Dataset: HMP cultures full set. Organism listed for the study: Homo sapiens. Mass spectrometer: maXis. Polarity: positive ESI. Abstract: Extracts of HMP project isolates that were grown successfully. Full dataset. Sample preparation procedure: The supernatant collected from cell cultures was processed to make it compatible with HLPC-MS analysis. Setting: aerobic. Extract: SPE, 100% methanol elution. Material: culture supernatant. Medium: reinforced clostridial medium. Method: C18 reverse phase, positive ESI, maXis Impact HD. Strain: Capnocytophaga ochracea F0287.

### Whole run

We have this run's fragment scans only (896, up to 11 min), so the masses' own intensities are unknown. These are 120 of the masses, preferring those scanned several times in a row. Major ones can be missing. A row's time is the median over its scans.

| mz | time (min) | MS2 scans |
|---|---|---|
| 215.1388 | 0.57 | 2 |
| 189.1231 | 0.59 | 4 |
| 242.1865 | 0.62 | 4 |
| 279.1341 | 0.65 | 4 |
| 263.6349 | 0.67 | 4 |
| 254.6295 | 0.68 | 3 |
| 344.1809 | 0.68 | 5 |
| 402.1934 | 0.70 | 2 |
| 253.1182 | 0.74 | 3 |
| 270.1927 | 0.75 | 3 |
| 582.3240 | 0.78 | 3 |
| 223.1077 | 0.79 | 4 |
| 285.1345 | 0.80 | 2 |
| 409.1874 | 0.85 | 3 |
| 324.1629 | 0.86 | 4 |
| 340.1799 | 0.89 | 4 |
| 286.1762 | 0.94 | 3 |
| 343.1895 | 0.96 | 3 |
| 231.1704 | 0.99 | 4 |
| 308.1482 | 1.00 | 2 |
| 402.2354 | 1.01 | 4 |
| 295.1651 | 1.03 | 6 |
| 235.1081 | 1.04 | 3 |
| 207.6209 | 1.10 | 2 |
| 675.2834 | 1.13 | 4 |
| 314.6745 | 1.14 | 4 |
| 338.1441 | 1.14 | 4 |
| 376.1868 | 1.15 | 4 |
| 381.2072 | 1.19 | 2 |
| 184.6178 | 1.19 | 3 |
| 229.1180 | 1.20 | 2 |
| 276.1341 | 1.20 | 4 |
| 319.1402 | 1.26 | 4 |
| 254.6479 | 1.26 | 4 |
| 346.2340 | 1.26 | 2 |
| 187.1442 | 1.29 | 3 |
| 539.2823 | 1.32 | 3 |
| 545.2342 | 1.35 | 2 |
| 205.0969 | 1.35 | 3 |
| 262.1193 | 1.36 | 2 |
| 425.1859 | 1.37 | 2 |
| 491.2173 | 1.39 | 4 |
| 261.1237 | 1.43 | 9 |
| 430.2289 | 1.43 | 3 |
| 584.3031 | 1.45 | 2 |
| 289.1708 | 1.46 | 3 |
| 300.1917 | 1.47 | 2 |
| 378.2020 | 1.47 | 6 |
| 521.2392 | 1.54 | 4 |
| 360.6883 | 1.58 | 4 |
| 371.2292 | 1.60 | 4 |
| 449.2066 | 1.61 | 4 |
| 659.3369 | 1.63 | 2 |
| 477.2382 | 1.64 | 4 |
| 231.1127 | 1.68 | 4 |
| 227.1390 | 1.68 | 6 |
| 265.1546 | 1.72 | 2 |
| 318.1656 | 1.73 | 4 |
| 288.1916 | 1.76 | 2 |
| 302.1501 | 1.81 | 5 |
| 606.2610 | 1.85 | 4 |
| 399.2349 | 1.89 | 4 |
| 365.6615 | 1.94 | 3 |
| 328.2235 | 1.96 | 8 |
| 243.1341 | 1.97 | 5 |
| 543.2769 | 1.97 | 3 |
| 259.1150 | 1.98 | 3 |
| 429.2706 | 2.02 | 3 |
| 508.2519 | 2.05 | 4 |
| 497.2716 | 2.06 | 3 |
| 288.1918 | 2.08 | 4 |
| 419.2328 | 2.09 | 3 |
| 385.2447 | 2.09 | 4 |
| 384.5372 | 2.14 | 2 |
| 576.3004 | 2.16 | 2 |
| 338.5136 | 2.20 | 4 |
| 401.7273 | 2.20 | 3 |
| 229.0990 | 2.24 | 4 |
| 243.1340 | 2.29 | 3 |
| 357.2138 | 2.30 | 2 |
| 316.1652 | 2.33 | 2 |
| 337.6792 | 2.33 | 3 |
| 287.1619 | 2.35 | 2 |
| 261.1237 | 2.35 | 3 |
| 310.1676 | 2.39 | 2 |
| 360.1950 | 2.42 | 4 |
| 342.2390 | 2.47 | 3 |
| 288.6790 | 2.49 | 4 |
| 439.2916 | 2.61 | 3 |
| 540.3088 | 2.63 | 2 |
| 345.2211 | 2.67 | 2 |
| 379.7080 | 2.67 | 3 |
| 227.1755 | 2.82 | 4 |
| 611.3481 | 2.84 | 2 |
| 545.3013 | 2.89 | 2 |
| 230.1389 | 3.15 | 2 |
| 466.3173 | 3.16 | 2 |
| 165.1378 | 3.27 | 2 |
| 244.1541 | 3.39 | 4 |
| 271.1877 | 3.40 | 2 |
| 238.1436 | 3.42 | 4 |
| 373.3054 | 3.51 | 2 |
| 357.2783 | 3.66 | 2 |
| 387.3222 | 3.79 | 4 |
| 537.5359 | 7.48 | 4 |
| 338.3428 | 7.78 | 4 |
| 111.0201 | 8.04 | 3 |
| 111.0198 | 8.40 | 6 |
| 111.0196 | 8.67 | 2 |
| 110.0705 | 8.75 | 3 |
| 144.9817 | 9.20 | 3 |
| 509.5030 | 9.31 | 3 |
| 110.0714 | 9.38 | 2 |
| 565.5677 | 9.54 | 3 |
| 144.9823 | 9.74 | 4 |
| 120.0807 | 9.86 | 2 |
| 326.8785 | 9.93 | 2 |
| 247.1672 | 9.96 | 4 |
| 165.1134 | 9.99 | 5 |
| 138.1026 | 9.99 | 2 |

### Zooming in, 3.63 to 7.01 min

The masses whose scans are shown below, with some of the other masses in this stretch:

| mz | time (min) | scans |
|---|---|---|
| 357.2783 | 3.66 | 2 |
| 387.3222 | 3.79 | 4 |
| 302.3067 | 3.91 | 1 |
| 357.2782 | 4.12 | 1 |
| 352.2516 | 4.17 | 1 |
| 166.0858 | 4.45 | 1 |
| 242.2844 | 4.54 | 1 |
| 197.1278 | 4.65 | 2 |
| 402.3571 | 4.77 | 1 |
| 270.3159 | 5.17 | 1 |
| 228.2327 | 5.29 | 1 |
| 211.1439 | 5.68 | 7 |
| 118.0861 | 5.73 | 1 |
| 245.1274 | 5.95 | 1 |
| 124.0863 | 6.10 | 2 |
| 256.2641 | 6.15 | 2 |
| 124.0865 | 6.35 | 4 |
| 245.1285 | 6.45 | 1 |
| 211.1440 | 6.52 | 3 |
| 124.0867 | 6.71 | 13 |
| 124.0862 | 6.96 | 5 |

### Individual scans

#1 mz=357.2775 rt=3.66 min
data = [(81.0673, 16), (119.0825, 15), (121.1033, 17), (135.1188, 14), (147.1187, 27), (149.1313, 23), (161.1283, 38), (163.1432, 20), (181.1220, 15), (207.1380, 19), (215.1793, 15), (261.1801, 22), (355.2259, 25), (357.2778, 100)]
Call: Best ion formula, uncertain: C24H37O2+. Much of the strong signal is not assigned to this ion.

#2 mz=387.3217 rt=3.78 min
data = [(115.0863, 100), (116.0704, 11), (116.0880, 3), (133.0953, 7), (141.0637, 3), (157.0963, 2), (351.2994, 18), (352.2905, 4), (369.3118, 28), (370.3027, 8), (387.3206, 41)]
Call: Neutral losses: H2O to 369.3118, 2 H2O to 351.2994. [M+H]+ of C21H42N2O4; a weak lead is 3-hydroxyhexadecanoyl ornithine, CCCCCCCCCCCCCC(O)CC(=O)NC(CCCN)C(=O)O or something close to it. Estimated probability 0.61. Likely class: Carboxylic acids and derivatives.

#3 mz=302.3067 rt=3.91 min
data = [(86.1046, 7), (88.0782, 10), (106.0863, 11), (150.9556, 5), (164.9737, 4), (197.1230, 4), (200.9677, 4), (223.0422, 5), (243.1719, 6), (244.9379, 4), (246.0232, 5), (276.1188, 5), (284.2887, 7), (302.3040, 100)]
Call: Best ion formula, uncertain: C18H40NO2+.

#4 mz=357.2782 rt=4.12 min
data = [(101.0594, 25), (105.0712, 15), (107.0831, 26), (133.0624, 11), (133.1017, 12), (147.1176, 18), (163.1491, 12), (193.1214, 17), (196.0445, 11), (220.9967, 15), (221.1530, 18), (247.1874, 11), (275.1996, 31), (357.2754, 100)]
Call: Assigned product ions: 275.1996 C18H27O2+, 221.1530 C14H21O2+, 193.1214 C12H17O2+, 147.1176 C11H15+, 133.1017 C10H13+, 101.0594 C5H9O2+. Best ion formula, uncertain: C24H37O2+.

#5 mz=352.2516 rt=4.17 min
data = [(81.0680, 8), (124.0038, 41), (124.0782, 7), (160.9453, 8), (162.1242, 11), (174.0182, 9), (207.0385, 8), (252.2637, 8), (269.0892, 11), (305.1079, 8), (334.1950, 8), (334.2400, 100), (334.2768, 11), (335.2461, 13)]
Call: Neutral losses: H2O to 334.2400. Ion C17H38NO4S+, likely [M+H]+ of C17H37NO4S; structure open. Estimated probability 0.82. Likely class: Organic sulfonic acids and derivatives.
Structure candidates for C17H37NO4S [M+H]+, most likely first: Capnine, CC(C)CCCCCCCCCCCC(O)C(N)CS(=O)(=O)O 0.38; not listed 0.62

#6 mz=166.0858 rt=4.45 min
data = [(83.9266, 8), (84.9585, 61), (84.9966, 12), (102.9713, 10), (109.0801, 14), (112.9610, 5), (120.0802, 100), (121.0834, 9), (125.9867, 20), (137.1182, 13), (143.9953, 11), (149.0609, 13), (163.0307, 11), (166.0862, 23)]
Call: Ion formula C9H12NO2+; adduct and structure open. This scan alone may not settle the call.

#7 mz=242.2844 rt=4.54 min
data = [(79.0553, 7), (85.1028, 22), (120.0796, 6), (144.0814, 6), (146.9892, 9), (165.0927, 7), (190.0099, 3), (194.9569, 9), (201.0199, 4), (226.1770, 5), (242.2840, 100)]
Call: Best ion formula, uncertain: C16H36N+.

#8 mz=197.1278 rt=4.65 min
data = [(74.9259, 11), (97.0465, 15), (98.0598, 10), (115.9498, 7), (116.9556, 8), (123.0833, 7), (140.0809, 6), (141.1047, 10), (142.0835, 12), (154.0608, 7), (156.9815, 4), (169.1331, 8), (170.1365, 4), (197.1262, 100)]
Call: Neutral losses: CO to 169.1331. Best ion formula, uncertain: C10H17N2O2+. This scan alone may not settle the call.

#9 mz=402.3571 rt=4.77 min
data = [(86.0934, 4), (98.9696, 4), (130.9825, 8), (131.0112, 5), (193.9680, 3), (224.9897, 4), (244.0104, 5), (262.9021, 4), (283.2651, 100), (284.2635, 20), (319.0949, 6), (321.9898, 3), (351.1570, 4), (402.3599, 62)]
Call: Ion formula C23H48NO4+; adduct and structure open. This scan alone may not settle the call.

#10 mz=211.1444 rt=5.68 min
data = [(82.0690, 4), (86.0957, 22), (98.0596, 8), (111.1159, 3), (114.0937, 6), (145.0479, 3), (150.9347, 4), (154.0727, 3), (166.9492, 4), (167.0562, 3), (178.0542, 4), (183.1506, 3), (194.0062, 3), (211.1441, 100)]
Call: Ion C11H19N2O2+, likely [M+H]+ of C11H18N2O2; structure open.

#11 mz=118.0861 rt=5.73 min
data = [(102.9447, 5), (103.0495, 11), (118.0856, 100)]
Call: Best ion formula, uncertain: C5H12NO2+. This scan alone may not settle the call.

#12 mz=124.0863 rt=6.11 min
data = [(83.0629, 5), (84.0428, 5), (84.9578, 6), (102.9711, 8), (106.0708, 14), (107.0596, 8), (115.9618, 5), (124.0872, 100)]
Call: Neutral losses: NH3 to 107.0596. Ion formula C6H10N3+; adduct and structure open.

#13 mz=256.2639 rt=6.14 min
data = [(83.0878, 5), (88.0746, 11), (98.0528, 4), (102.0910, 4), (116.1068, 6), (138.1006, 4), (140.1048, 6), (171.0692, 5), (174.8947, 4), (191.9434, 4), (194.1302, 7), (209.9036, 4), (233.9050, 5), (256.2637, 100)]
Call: Fragment formulas: 116.1068 C6H14NO+, 102.0910 C5H12NO+, 88.0746 C4H10NO+. Ion C16H34NO+, likely [M+H]+ of C16H33NO; structure open.

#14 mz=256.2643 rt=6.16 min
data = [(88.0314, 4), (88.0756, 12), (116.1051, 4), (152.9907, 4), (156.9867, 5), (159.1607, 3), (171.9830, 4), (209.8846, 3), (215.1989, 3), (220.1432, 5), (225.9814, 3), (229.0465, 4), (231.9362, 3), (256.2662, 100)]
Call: Fragments with one fitting formula: 88.0756 C4H10NO+. No confident formula. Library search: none.

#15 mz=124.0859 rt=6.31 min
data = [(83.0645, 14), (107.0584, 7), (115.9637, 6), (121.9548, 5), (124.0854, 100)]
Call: Neutral losses: NH3 to 107.0584. Ion formula C6H10N3+; adduct and structure open. This scan alone may not settle the call.

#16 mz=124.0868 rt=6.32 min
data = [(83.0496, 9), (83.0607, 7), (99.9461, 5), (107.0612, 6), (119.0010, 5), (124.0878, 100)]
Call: Ion formula C6H10N3+; adduct and structure open.

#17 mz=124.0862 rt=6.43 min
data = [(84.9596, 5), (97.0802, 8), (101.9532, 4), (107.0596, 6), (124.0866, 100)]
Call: Neutral losses: NH3 to 107.0596. Best ion formula, uncertain: C6H10N3+.

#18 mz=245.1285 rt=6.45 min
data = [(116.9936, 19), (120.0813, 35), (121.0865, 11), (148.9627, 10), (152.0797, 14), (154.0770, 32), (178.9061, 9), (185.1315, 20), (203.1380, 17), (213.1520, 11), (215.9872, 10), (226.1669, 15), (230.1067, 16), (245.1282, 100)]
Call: Ion C14H17N2O2+, likely [M+H]+ of C14H16N2O2; structure open.

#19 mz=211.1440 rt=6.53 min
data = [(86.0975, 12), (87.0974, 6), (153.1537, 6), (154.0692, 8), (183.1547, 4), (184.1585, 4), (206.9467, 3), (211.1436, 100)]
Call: Ion C11H19N2O2+, likely [M+H]+ of C11H18N2O2; structure open.

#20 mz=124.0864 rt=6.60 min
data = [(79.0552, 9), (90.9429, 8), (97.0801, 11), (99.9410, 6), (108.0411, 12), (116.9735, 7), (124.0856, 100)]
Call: Ion formula C6H10N3+; adduct and structure open. This scan alone may not settle the call.

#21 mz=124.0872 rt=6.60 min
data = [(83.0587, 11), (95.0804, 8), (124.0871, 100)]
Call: Best ion formula, uncertain: C6H10N3+. This scan alone may not settle the call.

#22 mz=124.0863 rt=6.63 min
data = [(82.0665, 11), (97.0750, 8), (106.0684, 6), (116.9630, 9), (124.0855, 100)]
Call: Neutral losses: HCN to 97.0750. Best ion formula, uncertain: C6H10N3+. This scan alone may not settle the call.

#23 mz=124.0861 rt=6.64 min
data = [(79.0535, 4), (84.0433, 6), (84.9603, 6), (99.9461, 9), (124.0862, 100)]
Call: Best ion formula, uncertain: C6H10N3+. This scan alone may not settle the call.

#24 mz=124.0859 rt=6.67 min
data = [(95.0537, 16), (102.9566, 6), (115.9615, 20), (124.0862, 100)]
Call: Best ion formula, uncertain: C6H10N3+. This scan alone may not settle the call.

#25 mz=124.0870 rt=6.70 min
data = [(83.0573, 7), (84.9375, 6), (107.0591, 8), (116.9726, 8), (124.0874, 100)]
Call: Neutral losses: NH3 to 107.0591. Ion formula C6H10N3+; adduct and structure open.

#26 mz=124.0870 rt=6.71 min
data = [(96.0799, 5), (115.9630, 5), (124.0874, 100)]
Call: Ion formula C6H10N3+; adduct and structure open. This scan alone may not settle the call.

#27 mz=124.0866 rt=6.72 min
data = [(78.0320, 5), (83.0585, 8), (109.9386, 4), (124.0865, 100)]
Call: Best ion formula, uncertain: C6H10N3+. This scan alone may not settle the call.

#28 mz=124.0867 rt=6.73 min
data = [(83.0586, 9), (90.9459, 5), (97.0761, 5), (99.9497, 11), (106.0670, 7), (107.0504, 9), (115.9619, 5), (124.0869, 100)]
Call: Neutral losses: HCN to 97.0761. Ion formula C6H10N3+; adduct and structure open. This scan alone may not settle the call.

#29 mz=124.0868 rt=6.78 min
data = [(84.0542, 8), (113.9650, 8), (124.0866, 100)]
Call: Ion C6H10N3+, likely [M+H]+ of C6H9N3; structure open.

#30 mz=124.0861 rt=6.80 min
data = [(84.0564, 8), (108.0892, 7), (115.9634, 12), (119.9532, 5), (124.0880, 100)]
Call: Ion formula C6H10N3+; adduct and structure open. This scan alone may not settle the call.

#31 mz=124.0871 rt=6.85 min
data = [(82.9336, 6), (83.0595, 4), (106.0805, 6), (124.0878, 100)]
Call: Best ion formula, uncertain: C6H10N3+.

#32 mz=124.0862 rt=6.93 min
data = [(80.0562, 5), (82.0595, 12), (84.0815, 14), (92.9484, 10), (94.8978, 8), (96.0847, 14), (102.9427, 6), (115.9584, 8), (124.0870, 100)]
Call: Ion formula C6H10N3+; adduct and structure open. This scan alone may not settle the call.

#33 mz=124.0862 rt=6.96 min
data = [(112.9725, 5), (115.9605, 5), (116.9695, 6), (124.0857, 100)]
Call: Best ion formula, uncertain: C6H10N3+.

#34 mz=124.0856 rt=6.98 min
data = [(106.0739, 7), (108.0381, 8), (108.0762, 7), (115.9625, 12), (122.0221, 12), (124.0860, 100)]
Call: Reads as inorganic or metal-containing ion. This scan alone may not settle the call. Estimated probability 0.67.

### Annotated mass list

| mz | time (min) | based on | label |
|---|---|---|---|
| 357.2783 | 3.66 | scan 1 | tentatively C24H37O2+ (the spectrum may be mixed) |
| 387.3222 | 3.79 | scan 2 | tentatively 3-hydroxyhexadecanoyl ornithine or an isomer, C21H42N2O4 [M+H]+ |
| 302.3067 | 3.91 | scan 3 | tentatively C18H40NO2+ |
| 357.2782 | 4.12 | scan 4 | tentatively C24H37O2+ |
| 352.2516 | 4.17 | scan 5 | probably C17H37NO4S [M+H]+ |
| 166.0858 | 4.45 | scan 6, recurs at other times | probably C9H12NO2+ (perhaps background, or a peak's tail) |
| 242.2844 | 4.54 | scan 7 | tentatively C16H36N+ |
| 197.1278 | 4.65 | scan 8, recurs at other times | tentatively C10H17N2O2+ (perhaps background, or a peak's tail) |
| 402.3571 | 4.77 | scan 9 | probably C23H48NO4+ |
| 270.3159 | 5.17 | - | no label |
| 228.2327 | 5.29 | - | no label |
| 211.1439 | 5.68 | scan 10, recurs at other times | probably C11H18N2O2 [M+H]+ (perhaps background, or a peak's tail) |
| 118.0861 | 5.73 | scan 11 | tentatively C5H12NO2+ |
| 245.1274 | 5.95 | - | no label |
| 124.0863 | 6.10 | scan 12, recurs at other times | probably C6H10N3+ (perhaps background, or a peak's tail) |
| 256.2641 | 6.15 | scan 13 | probably C16H33NO [M+H]+ |
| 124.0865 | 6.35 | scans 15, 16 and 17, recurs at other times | probably C6H10N3+ (perhaps background, or a peak's tail) |
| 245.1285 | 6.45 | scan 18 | probably C14H16N2O2 [M+H]+ |
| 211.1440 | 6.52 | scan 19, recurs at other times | probably C11H18N2O2 [M+H]+ (perhaps background, or a peak's tail) |
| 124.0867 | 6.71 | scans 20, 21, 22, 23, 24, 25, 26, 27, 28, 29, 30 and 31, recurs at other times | probably C6H9N3 [M+H]+ (perhaps background, or a peak's tail) |
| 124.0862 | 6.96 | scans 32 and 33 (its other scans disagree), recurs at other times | probably C6H10N3+ (perhaps background, or a peak's tail) |